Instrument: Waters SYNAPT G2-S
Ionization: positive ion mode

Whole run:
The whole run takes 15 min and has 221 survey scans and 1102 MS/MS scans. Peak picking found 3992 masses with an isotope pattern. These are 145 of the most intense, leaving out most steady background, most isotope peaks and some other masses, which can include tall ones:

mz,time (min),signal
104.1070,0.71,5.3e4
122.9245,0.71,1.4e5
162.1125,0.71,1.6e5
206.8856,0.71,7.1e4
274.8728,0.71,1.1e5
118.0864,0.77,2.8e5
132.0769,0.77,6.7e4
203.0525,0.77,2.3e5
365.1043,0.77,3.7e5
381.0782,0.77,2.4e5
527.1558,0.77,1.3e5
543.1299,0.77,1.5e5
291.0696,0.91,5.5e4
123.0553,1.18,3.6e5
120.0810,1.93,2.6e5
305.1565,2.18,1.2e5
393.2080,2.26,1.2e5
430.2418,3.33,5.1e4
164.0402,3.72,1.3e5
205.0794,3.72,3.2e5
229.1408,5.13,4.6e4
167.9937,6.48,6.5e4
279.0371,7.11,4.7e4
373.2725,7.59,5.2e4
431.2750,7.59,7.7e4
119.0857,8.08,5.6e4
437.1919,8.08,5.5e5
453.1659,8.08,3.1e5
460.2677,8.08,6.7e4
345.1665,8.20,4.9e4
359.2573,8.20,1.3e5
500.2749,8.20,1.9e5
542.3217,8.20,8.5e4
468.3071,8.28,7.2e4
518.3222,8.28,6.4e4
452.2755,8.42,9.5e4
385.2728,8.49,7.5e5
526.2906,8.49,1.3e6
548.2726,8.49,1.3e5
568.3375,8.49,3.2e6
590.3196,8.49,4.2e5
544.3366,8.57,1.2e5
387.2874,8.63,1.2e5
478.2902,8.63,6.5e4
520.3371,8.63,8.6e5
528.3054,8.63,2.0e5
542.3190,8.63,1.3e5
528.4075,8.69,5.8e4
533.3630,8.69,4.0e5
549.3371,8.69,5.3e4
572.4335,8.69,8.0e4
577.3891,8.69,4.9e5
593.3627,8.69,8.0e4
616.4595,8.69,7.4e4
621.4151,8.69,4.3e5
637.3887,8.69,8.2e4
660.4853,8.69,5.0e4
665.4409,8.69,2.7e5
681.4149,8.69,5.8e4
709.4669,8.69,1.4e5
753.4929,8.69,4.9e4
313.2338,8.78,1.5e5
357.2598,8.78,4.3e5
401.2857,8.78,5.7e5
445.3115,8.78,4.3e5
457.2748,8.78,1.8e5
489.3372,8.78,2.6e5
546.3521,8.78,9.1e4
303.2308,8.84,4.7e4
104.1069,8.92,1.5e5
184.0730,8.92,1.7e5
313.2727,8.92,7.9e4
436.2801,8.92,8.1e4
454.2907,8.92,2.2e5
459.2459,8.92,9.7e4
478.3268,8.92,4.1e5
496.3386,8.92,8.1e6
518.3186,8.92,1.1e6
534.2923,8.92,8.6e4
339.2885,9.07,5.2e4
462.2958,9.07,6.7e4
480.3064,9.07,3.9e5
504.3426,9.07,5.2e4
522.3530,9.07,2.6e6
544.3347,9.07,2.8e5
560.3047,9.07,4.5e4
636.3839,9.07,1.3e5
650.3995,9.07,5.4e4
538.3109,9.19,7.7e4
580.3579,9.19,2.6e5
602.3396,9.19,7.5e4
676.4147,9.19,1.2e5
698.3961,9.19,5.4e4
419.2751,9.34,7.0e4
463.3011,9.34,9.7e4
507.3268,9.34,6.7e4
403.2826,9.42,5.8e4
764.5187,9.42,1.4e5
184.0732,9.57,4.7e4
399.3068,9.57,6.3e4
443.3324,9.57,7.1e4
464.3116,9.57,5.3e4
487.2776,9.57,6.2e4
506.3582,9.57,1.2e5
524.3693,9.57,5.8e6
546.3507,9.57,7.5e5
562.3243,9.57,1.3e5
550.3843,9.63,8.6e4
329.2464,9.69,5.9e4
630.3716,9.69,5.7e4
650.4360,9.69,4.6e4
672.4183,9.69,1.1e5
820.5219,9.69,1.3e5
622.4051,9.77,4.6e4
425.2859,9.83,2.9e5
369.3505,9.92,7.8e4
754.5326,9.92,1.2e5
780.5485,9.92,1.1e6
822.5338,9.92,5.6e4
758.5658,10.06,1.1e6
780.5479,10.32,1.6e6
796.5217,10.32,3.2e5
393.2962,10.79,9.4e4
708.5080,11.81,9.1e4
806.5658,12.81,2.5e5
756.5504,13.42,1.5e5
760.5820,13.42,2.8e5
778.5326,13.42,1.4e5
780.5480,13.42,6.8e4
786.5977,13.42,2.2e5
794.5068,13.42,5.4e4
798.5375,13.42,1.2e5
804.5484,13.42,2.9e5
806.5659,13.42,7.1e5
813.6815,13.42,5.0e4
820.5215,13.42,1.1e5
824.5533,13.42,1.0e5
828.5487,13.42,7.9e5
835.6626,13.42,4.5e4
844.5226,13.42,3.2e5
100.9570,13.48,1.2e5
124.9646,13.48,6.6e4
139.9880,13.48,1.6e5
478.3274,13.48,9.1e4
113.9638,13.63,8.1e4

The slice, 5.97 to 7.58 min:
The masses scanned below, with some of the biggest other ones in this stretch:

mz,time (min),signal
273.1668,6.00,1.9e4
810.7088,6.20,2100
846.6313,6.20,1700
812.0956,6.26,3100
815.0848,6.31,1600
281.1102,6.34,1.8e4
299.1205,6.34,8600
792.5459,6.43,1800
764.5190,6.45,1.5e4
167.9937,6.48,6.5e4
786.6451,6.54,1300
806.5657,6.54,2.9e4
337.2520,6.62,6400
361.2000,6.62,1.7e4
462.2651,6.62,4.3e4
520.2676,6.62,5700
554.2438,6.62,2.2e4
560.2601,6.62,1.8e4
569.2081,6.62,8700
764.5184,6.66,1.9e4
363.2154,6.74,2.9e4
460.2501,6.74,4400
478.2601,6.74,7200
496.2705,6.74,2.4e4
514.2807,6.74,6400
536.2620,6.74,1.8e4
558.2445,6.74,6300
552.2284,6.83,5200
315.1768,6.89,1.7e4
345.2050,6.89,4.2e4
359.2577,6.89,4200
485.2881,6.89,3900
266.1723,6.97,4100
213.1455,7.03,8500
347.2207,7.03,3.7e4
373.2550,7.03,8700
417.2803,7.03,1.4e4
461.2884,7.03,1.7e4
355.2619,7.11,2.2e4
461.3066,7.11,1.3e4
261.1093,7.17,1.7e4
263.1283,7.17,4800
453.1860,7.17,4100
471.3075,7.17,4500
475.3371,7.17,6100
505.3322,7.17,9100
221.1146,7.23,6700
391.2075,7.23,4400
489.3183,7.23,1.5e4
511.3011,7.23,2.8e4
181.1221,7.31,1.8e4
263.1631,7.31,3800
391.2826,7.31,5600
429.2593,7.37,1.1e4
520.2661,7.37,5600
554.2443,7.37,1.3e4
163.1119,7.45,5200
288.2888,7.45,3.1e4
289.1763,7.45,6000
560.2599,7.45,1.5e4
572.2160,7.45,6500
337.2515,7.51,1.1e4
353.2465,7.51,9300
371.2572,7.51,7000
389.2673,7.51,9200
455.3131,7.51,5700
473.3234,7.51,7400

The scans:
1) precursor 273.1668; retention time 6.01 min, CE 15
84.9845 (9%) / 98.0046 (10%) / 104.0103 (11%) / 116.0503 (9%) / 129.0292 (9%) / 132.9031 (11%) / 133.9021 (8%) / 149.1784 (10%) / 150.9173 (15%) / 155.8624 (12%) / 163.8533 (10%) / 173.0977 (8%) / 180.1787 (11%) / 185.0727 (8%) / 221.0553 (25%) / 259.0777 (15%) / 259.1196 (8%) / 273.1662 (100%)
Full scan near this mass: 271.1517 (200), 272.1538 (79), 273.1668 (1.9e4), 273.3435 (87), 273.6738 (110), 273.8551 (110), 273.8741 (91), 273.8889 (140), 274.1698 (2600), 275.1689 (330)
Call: No annotation.

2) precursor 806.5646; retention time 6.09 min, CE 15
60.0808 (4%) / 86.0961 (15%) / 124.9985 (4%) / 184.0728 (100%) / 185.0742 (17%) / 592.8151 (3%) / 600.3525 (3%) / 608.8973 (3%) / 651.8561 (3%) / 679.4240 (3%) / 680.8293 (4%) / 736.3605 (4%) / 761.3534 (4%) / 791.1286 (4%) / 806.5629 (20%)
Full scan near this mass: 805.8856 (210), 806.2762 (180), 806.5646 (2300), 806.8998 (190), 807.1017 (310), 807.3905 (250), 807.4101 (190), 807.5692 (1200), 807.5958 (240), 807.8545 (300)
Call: C46H81NO8P+; most likely C46H80NO8P as [M+H]+. No structure assigned. Class: Glycerophospholipids. The spectrum may be mixed.
Peak formulas, by exact mass:
  m/z 86.0961 C5H12N+
  m/z 184.0728 C5H15NO4P+
  m/z 806.5629 C46H81NO8P+ precursor

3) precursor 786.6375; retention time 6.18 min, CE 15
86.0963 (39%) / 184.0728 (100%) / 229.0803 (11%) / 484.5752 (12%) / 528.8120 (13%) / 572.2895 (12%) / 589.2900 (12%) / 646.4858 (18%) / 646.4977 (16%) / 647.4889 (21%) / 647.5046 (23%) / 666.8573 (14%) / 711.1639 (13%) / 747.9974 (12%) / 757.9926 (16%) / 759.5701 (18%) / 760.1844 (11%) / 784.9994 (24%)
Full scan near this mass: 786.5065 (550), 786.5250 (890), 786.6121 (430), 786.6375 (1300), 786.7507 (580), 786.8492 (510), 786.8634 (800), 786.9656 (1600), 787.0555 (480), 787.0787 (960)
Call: Tentative composition C45H89NO7P+. This scan alone may not settle the call. The spectrum may be mixed.

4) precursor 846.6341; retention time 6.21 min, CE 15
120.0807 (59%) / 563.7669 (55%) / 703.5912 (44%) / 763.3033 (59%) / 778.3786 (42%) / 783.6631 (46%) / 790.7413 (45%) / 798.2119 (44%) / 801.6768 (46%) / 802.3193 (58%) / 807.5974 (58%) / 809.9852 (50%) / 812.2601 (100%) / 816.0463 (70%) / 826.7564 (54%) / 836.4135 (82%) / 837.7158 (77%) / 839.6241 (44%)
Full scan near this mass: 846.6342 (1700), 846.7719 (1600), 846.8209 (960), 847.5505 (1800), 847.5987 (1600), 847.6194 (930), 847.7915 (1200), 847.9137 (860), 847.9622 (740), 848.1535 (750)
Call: No annotation. The spectrum may be mixed.

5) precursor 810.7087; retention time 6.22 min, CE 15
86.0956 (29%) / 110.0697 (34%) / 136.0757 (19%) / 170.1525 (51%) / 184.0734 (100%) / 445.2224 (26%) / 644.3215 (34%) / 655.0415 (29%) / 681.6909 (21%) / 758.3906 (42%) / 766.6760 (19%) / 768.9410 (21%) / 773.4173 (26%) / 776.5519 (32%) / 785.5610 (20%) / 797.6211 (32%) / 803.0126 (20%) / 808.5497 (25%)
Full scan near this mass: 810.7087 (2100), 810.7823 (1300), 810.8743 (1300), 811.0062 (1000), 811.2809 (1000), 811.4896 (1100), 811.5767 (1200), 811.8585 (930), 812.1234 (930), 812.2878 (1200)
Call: No confident match or formula. The spectrum may be mixed.

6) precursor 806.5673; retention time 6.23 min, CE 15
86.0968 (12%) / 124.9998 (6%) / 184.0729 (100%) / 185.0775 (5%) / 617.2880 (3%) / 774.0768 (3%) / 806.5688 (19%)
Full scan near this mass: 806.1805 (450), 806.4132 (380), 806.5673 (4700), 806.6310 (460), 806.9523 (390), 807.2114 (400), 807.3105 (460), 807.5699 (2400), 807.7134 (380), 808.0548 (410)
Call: C46H81NO8P+; most likely C46H80NO8P as [M+H]+. No structure assigned. Class: Glycerophospholipids. The spectrum may be mixed.
Peak formulas, by exact mass:
  m/z 86.0968 C5H12N+
  m/z 124.9998 C2H6O4P+
  m/z 184.0729 C5H15NO4P+
  m/z 806.5688 C46H81NO8P+ precursor

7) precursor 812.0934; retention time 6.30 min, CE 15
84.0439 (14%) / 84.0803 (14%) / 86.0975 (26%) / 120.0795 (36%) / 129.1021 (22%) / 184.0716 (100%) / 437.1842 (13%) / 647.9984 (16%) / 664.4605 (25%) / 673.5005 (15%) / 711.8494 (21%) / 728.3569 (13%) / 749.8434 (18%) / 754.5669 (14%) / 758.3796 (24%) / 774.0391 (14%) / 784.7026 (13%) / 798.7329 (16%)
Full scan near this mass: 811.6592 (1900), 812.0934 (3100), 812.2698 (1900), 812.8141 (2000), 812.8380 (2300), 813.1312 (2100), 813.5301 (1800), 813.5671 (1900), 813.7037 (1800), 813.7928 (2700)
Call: Unassigned. The spectrum may be mixed.

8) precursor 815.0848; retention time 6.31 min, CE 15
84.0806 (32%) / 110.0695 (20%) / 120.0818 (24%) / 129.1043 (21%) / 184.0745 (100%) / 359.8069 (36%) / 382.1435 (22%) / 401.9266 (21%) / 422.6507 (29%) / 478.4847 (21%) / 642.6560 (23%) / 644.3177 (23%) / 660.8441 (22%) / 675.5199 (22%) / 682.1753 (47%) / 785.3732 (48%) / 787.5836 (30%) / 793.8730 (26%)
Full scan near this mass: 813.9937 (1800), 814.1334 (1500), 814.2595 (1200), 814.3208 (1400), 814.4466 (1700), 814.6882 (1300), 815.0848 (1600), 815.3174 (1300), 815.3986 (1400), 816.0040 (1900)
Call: No confident match or formula. The spectrum may be mixed.

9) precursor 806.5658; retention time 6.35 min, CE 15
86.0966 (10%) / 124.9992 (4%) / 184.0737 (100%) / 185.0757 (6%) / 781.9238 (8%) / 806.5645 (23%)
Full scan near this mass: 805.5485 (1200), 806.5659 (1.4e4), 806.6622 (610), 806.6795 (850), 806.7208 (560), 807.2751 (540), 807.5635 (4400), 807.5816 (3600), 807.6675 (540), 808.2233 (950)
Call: Lipid: PC 38:6 (C46H80NO8P, [M+H]+). Only the total of carbons and double bonds is known.
Peak formulas, by exact mass:
  m/z 86.0966 C5H12N+
  m/z 124.9992 C2H6O4P+
  m/z 184.0737 C5H15NO4P+
  m/z 806.5645 C46H81NO8P+ precursor

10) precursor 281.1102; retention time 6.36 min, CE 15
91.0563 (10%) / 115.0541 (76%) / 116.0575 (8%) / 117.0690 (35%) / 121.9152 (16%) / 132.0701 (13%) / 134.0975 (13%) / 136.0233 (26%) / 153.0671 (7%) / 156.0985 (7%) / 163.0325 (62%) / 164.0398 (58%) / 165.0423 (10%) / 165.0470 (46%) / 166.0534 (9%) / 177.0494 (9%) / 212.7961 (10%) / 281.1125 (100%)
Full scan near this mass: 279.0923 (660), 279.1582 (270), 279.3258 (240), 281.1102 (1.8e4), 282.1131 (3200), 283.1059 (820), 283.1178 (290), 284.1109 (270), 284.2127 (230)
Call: Not annotated.

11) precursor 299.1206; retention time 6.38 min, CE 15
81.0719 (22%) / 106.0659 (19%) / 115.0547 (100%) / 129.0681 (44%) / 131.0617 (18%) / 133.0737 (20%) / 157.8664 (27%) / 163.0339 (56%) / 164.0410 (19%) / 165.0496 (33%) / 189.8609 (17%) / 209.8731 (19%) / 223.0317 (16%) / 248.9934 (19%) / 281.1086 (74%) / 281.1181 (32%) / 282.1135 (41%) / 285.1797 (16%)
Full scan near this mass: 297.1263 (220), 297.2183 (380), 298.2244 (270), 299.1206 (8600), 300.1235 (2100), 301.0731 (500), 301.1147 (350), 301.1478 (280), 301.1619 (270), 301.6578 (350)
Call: No confident match or formula.

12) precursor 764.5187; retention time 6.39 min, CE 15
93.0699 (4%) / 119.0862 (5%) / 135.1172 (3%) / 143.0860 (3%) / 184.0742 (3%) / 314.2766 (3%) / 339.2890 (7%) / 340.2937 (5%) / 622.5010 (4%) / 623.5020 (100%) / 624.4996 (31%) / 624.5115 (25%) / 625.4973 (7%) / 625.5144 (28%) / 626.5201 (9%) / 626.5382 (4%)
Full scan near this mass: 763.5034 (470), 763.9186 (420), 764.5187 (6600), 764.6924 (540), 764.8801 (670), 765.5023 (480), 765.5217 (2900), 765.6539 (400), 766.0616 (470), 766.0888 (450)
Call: Level 3: PE 38:6 | C43H74NO8P | [M+H]+. Only the total of carbons and double bonds is known.
Peak formulas, by exact mass:
  m/z 93.0699 C7H9+
  m/z 119.0862 C9H11+
  m/z 339.2890 C21H39O3+
  m/z 624.5115 C37H71NO4P+
  m/z 625.4973 C37H70O5P+

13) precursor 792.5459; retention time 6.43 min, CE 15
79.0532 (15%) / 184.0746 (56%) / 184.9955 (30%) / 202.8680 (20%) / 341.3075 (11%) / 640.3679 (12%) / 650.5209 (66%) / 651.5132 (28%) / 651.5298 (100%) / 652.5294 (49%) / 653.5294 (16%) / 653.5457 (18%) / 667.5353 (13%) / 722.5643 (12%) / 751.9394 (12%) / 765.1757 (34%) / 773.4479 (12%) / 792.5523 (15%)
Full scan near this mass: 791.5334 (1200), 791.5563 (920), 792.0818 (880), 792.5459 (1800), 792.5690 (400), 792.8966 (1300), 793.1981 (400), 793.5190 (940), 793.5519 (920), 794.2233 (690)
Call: Composition C45H79NO8P+; not identified further. Class: Glycerophospholipids. This scan alone may not settle the call. The spectrum may be mixed.
Peak formulas, by exact mass:
  m/z 184.0746 C5H15NO4P+
  m/z 651.5132 C39H72O5P+
  m/z 653.5294 C39H74O5P+
  m/z 722.5643 C43H79O6P+•
  m/z 792.5523 C45H79NO8P+ precursor

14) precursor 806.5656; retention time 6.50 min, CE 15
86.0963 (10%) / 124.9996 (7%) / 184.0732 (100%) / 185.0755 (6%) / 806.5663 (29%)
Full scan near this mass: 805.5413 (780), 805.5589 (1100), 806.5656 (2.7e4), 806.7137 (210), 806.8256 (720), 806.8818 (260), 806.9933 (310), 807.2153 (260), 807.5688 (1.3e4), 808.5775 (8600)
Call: Fragments are those of a phosphatidylcholine. Mass fits PC 38:6, C46H80NO8P, as [M+H]+. Sum composition; the individual chains are not resolved.
Peak formulas, by exact mass:
  m/z 86.0963 C5H12N+
  m/z 124.9996 C2H6O4P+
  m/z 184.0732 C5H15NO4P+
  m/z 806.5663 C46H81NO8P+ precursor

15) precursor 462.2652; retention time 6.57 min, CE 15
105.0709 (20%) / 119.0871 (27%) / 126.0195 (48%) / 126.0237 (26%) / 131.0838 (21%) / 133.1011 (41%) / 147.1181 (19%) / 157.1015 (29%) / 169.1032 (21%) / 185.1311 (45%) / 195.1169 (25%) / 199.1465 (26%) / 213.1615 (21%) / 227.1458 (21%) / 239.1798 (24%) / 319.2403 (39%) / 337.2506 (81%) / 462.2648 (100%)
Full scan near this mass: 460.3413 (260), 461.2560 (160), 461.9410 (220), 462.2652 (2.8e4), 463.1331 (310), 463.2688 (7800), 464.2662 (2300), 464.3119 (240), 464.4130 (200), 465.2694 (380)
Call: Tentative composition C26H40NO4S+.

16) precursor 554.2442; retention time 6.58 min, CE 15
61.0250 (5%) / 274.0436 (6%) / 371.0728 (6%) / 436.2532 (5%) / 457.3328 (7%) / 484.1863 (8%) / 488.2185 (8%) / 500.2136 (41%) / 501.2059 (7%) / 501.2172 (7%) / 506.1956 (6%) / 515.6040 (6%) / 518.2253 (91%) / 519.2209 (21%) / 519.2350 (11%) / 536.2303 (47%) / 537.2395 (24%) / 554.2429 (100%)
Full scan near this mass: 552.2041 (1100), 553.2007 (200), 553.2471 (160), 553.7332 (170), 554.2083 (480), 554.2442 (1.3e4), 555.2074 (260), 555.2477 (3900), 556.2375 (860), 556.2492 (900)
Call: Neutral losses: 2 H2O to 518.2253, 3 H2O to 500.2136.

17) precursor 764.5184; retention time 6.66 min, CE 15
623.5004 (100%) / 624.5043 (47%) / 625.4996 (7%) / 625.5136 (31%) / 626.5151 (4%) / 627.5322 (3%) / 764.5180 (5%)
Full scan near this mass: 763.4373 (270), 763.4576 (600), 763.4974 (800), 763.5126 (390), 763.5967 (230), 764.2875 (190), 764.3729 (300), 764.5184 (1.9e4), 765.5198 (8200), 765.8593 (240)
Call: Fragments are those of a phosphatidylethanolamine. Mass fits PE 38:6, C43H74NO8P, as [M+H]+. Sum composition; the individual chains are not resolved.

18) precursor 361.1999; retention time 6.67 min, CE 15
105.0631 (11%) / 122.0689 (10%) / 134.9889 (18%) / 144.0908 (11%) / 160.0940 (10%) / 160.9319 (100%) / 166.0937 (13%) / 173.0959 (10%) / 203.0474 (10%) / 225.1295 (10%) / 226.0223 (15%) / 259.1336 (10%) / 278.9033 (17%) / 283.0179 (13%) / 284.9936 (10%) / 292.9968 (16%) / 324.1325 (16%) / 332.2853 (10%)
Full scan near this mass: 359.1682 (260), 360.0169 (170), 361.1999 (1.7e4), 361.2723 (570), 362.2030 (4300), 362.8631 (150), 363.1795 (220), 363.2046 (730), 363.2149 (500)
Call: Composition C21H29O5+; not identified further. This scan alone may not settle the call. Some main peaks are unassigned, so the spectrum may be mixed.

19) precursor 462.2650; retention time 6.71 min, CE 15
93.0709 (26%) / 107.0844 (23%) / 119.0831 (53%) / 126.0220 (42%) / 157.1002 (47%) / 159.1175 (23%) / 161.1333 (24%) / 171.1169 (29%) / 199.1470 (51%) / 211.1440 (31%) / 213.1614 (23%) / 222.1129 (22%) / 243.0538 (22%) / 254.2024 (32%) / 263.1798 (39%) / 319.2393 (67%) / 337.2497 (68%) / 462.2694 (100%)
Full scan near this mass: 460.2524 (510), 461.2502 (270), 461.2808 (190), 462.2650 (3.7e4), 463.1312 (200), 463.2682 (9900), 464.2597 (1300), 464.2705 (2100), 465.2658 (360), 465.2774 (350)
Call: Tentative composition C26H40NO4S+.

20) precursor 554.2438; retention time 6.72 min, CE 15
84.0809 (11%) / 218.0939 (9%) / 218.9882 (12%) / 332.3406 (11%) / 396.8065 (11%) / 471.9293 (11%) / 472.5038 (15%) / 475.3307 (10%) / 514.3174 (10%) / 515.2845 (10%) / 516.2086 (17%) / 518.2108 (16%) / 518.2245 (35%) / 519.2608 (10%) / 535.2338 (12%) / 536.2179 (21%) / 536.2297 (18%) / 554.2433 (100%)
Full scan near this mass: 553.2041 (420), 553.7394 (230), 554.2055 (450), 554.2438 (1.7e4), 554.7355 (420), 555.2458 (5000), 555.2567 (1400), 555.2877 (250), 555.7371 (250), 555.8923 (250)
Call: Neutral losses: 2 H2O to 518.2245.

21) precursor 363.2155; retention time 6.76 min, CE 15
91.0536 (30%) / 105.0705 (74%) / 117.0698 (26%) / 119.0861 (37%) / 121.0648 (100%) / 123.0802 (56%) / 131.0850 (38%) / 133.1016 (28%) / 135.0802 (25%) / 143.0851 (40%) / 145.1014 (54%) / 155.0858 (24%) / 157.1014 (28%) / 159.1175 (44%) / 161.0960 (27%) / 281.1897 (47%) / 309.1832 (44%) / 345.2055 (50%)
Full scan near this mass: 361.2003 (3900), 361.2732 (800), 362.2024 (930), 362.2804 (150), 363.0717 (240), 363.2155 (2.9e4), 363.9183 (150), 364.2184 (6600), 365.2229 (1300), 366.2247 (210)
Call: C21H31O5+; most likely C21H30O5 as [M+H]+. No structure assigned. Class: Steroids and steroid derivatives.
Structure candidates for C21H30O5 [M+H]+, most likely first:
  Hydrocortisone, CC12CCC(=O)C=C1CCC1C2C(O)CC2(C)C1CCC2(O)C(=O)CO: 0.13
  6-Hydroxycorticosterone, CC12CCC(=O)C=C1C(O)CC1C2C(O)CC2(C)C(C(=O)CO)CCC12: 0.07
  CC12CCC(=O)C=C1CCC1C2C(O)CC2(C=O)C(C(O)CO)CCC12: 0.06
  CC12CCC(=O)C=C1CCC1C2C(O)CC2(C)C(C(=O)C(O)O)CCC12: 0.05
  none of these: 0.69
Peak formulas, by exact mass:
  m/z 91.0536 C7H7+
  m/z 105.0705 C8H9+
  m/z 117.0698 C9H9+
  m/z 119.0861 C9H11+
  m/z 121.0648 C8H9O+
  m/z 123.0802 C8H11O+
  m/z 131.0850 C10H11+
  m/z 133.1016 C10H13+
  m/z 135.0802 C9H11O+
  m/z 143.0851 C11H11+
  m/z 145.1014 C11H13+
  m/z 155.0858 C12H11+
  m/z 157.1014 C12H13+
  m/z 159.1175 C12H15+
  m/z 161.0960 C11H13O+
  m/z 281.1897 C20H25O+
  m/z 309.1832 C21H25O2+ (3 H2O lost)
  m/z 345.2055 C21H29O4+ (H2O lost)

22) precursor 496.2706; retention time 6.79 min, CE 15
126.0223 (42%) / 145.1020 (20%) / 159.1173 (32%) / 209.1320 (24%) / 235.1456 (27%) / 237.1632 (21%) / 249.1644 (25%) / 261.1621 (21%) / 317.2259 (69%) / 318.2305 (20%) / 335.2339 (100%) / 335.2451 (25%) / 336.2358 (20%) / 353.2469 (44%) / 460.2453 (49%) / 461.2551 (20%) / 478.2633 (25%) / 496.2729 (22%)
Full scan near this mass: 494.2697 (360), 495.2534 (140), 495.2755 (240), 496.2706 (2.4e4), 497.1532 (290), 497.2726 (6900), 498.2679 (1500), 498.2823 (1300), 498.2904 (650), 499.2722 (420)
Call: Composition C26H42NO6S+; not identified further. Class: Steroids and steroid derivatives.
Peak formulas, by exact mass:
  m/z 126.0223 C2H8NO3S+
  m/z 145.1020 C11H13+
  m/z 159.1173 C12H15+
  m/z 209.1320 C16H17+
  m/z 237.1632 C18H21+
  m/z 249.1644 C19H21+
  m/z 317.2259 C24H29+
  m/z 353.2469 C24H33O2+
  m/z 478.2633 C26H40NO5S+ (H2O lost)
  m/z 496.2729 C26H42NO6S+ precursor

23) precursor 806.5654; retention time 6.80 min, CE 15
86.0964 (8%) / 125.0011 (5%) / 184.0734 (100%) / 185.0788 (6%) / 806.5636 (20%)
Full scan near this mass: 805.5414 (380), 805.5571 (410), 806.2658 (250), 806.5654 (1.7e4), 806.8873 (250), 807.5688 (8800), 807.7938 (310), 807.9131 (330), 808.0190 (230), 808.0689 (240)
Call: phosphatidylcholine; PC 38:6; C46H80NO8P; [M+H]+.
Peak formulas, by exact mass:
  m/z 86.0964 C5H12N+
  m/z 184.0734 C5H15NO4P+
  m/z 806.5636 C46H81NO8P+ precursor

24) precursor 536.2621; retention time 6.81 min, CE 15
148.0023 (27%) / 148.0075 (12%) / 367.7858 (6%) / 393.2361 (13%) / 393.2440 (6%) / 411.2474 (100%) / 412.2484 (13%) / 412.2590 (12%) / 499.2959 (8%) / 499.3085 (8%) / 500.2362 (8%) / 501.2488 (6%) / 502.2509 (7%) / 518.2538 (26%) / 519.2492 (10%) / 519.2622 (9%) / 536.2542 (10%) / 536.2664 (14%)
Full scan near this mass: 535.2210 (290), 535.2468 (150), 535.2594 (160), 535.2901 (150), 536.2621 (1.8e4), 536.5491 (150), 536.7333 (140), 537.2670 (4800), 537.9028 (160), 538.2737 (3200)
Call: Composition C26H43NNaO7S+; not identified further.

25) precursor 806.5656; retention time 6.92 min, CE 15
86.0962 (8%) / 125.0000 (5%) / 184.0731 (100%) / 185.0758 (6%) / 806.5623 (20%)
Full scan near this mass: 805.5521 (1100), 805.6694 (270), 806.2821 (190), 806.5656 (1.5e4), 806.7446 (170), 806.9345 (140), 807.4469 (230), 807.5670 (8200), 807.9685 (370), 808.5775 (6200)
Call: Lipid: PC 38:6 (C46H80NO8P, [M+H]+). Only the total of carbons and double bonds is known.
Peak formulas, by exact mass:
  m/z 86.0962 C5H12N+
  m/z 125.0000 C2H6O4P+
  m/z 184.0731 C5H15NO4P+
  m/z 806.5623 C46H81NO8P+ precursor

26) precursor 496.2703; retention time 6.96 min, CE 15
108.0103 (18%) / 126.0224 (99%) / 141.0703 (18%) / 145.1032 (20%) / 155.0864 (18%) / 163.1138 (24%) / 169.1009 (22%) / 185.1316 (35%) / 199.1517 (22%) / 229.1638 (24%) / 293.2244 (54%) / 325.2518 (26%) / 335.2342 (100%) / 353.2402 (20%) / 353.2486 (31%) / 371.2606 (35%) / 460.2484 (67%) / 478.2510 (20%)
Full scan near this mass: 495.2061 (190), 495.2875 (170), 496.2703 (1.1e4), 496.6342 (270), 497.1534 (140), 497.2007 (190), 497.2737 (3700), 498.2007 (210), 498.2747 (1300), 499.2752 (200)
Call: Tentative composition C26H42NO6S+. Class: Steroids and steroid derivatives.
Structure candidates for C26H43NO7S [M+H-H2O]+, most likely first:
  7-oxo-taurodeoxycholate, CC(CCC(=O)NCCS(=O)(=O)O)C1CCC2C3C(=O)CC4CC(O)CCC4(C)C3CC(O)C12C: 0.15
  none of these: 0.85
Peak formulas, by exact mass:
  m/z 126.0224 C2H8NO3S+
  m/z 141.0703 C11H9+
  m/z 155.0864 C12H11+
  m/z 169.1009 C13H13+
  m/z 185.1316 C14H17+
  m/z 199.1517 C12H23S+
  m/z 325.2518 C23H33O+
  m/z 353.2402 C20H35NO2S+•
  m/z 353.2486 C24H33O2+

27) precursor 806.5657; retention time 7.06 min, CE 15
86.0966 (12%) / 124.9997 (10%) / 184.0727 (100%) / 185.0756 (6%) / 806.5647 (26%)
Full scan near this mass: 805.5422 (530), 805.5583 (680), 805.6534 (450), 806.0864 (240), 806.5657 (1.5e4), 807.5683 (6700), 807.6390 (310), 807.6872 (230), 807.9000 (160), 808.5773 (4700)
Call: phosphatidylcholine; PC 38:6; C46H80NO8P; [M+H]+. Sum composition; the individual chains are not resolved.
Peak formulas, by exact mass:
  m/z 86.0966 C5H12N+
  m/z 124.9997 C2H6O4P+
  m/z 184.0727 C5H15NO4P+
  m/z 806.5647 C46H81NO8P+ precursor

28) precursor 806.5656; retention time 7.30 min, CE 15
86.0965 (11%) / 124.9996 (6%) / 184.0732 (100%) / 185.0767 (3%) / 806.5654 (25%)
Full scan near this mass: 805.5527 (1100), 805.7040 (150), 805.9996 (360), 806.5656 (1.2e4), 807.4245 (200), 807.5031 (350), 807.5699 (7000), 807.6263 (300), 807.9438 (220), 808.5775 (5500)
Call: phosphatidylcholine; PC 38:6; C46H80NO8P; [M+H]+. Sum composition; the individual chains are not resolved.
Peak formulas, by exact mass:
  m/z 86.0965 C5H12N+
  m/z 124.9996 C2H6O4P+
  m/z 184.0732 C5H15NO4P+
  m/z 806.5654 C46H81NO8P+ precursor

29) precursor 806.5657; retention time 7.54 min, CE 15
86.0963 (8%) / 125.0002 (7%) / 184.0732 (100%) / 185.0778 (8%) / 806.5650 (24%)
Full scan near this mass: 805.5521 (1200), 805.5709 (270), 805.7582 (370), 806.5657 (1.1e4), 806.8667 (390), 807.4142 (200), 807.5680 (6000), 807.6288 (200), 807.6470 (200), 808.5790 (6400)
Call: phosphatidylcholine; PC 38:6; C46H80NO8P; [M+H]+. Sum composition; the individual chains are not resolved.
Peak formulas, by exact mass:
  m/z 86.0963 C5H12N+
  m/z 125.0002 C2H6O4P+
  m/z 184.0732 C5H15NO4P+
  m/z 806.5650 C46H81NO8P+ precursor

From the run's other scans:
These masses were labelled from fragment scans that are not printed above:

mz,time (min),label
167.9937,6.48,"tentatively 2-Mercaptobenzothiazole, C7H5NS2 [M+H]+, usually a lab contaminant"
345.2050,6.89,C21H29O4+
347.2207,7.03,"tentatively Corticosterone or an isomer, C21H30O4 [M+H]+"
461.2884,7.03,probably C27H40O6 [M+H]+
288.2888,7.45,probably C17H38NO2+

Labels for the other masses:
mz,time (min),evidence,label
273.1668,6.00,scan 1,not assigned
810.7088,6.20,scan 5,not assigned
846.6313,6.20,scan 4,not assigned
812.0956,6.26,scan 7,not assigned
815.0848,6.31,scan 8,not assigned
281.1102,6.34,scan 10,not assigned
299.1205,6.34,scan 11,not assigned
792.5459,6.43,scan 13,probably C45H79NO8P+ (the spectrum may be mixed)
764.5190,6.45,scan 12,"PE 38:6, C43H74NO8P [M+H]+"
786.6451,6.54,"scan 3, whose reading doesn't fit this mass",not assigned
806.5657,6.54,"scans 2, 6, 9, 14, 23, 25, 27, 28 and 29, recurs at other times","PC 38:6, C46H80NO8P [M+H]+ (perhaps background, or a peak's tail)"
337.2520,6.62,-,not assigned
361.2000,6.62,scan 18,probably C21H29O5+ (the spectrum may be mixed)
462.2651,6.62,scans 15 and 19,tentatively C26H40NO4S+
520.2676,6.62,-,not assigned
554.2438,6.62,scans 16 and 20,not assigned
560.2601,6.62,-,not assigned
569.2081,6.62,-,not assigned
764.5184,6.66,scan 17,"PE 38:6, C43H74NO8P [M+H]+"
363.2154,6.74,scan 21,probably C21H30O5 [M+H]+
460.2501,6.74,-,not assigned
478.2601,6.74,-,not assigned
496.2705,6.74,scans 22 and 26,C26H42NO6S+
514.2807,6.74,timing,probably [M+H]+ of the molecule that gives 536.2620 (C26H43NO7S)
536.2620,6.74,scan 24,"probably C26H43NNaO7S+, which with 514.2807 and 558.2445 fits [M+Na]+ of C26H43NO7S"
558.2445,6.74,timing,probably [M+2Na-H]+ of the molecule that gives 536.2620 (C26H43NO7S)
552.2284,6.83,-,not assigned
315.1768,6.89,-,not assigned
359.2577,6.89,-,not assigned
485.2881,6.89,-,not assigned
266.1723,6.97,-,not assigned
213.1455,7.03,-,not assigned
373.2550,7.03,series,"likely an ethoxylated polymer, one of a series with steps of C2H4O"
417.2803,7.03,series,"likely an ethoxylated polymer, one of a series with steps of C2H4O"
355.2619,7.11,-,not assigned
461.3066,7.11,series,"likely an ethoxylated polymer, one of a series with steps of C2H4O"
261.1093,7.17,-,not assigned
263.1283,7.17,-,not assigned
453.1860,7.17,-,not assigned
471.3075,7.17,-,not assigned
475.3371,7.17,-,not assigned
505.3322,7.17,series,"likely an ethoxylated polymer, one of a series with steps of C2H4O"
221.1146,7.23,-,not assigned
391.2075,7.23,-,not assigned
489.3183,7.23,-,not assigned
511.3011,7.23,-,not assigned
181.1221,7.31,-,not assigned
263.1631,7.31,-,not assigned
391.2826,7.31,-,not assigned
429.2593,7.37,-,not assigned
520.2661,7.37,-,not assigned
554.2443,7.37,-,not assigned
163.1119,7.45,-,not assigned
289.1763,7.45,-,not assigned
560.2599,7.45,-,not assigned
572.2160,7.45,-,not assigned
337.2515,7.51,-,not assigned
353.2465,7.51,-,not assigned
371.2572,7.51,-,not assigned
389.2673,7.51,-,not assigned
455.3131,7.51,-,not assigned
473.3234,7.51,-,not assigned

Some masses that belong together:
- At 6.74 min, 3 masses probably come from one molecule, C26H43NO7S: 536.2620 [M+Na]+, 514.2807 [M+H]+ and 558.2445 [M+2Na-H]+.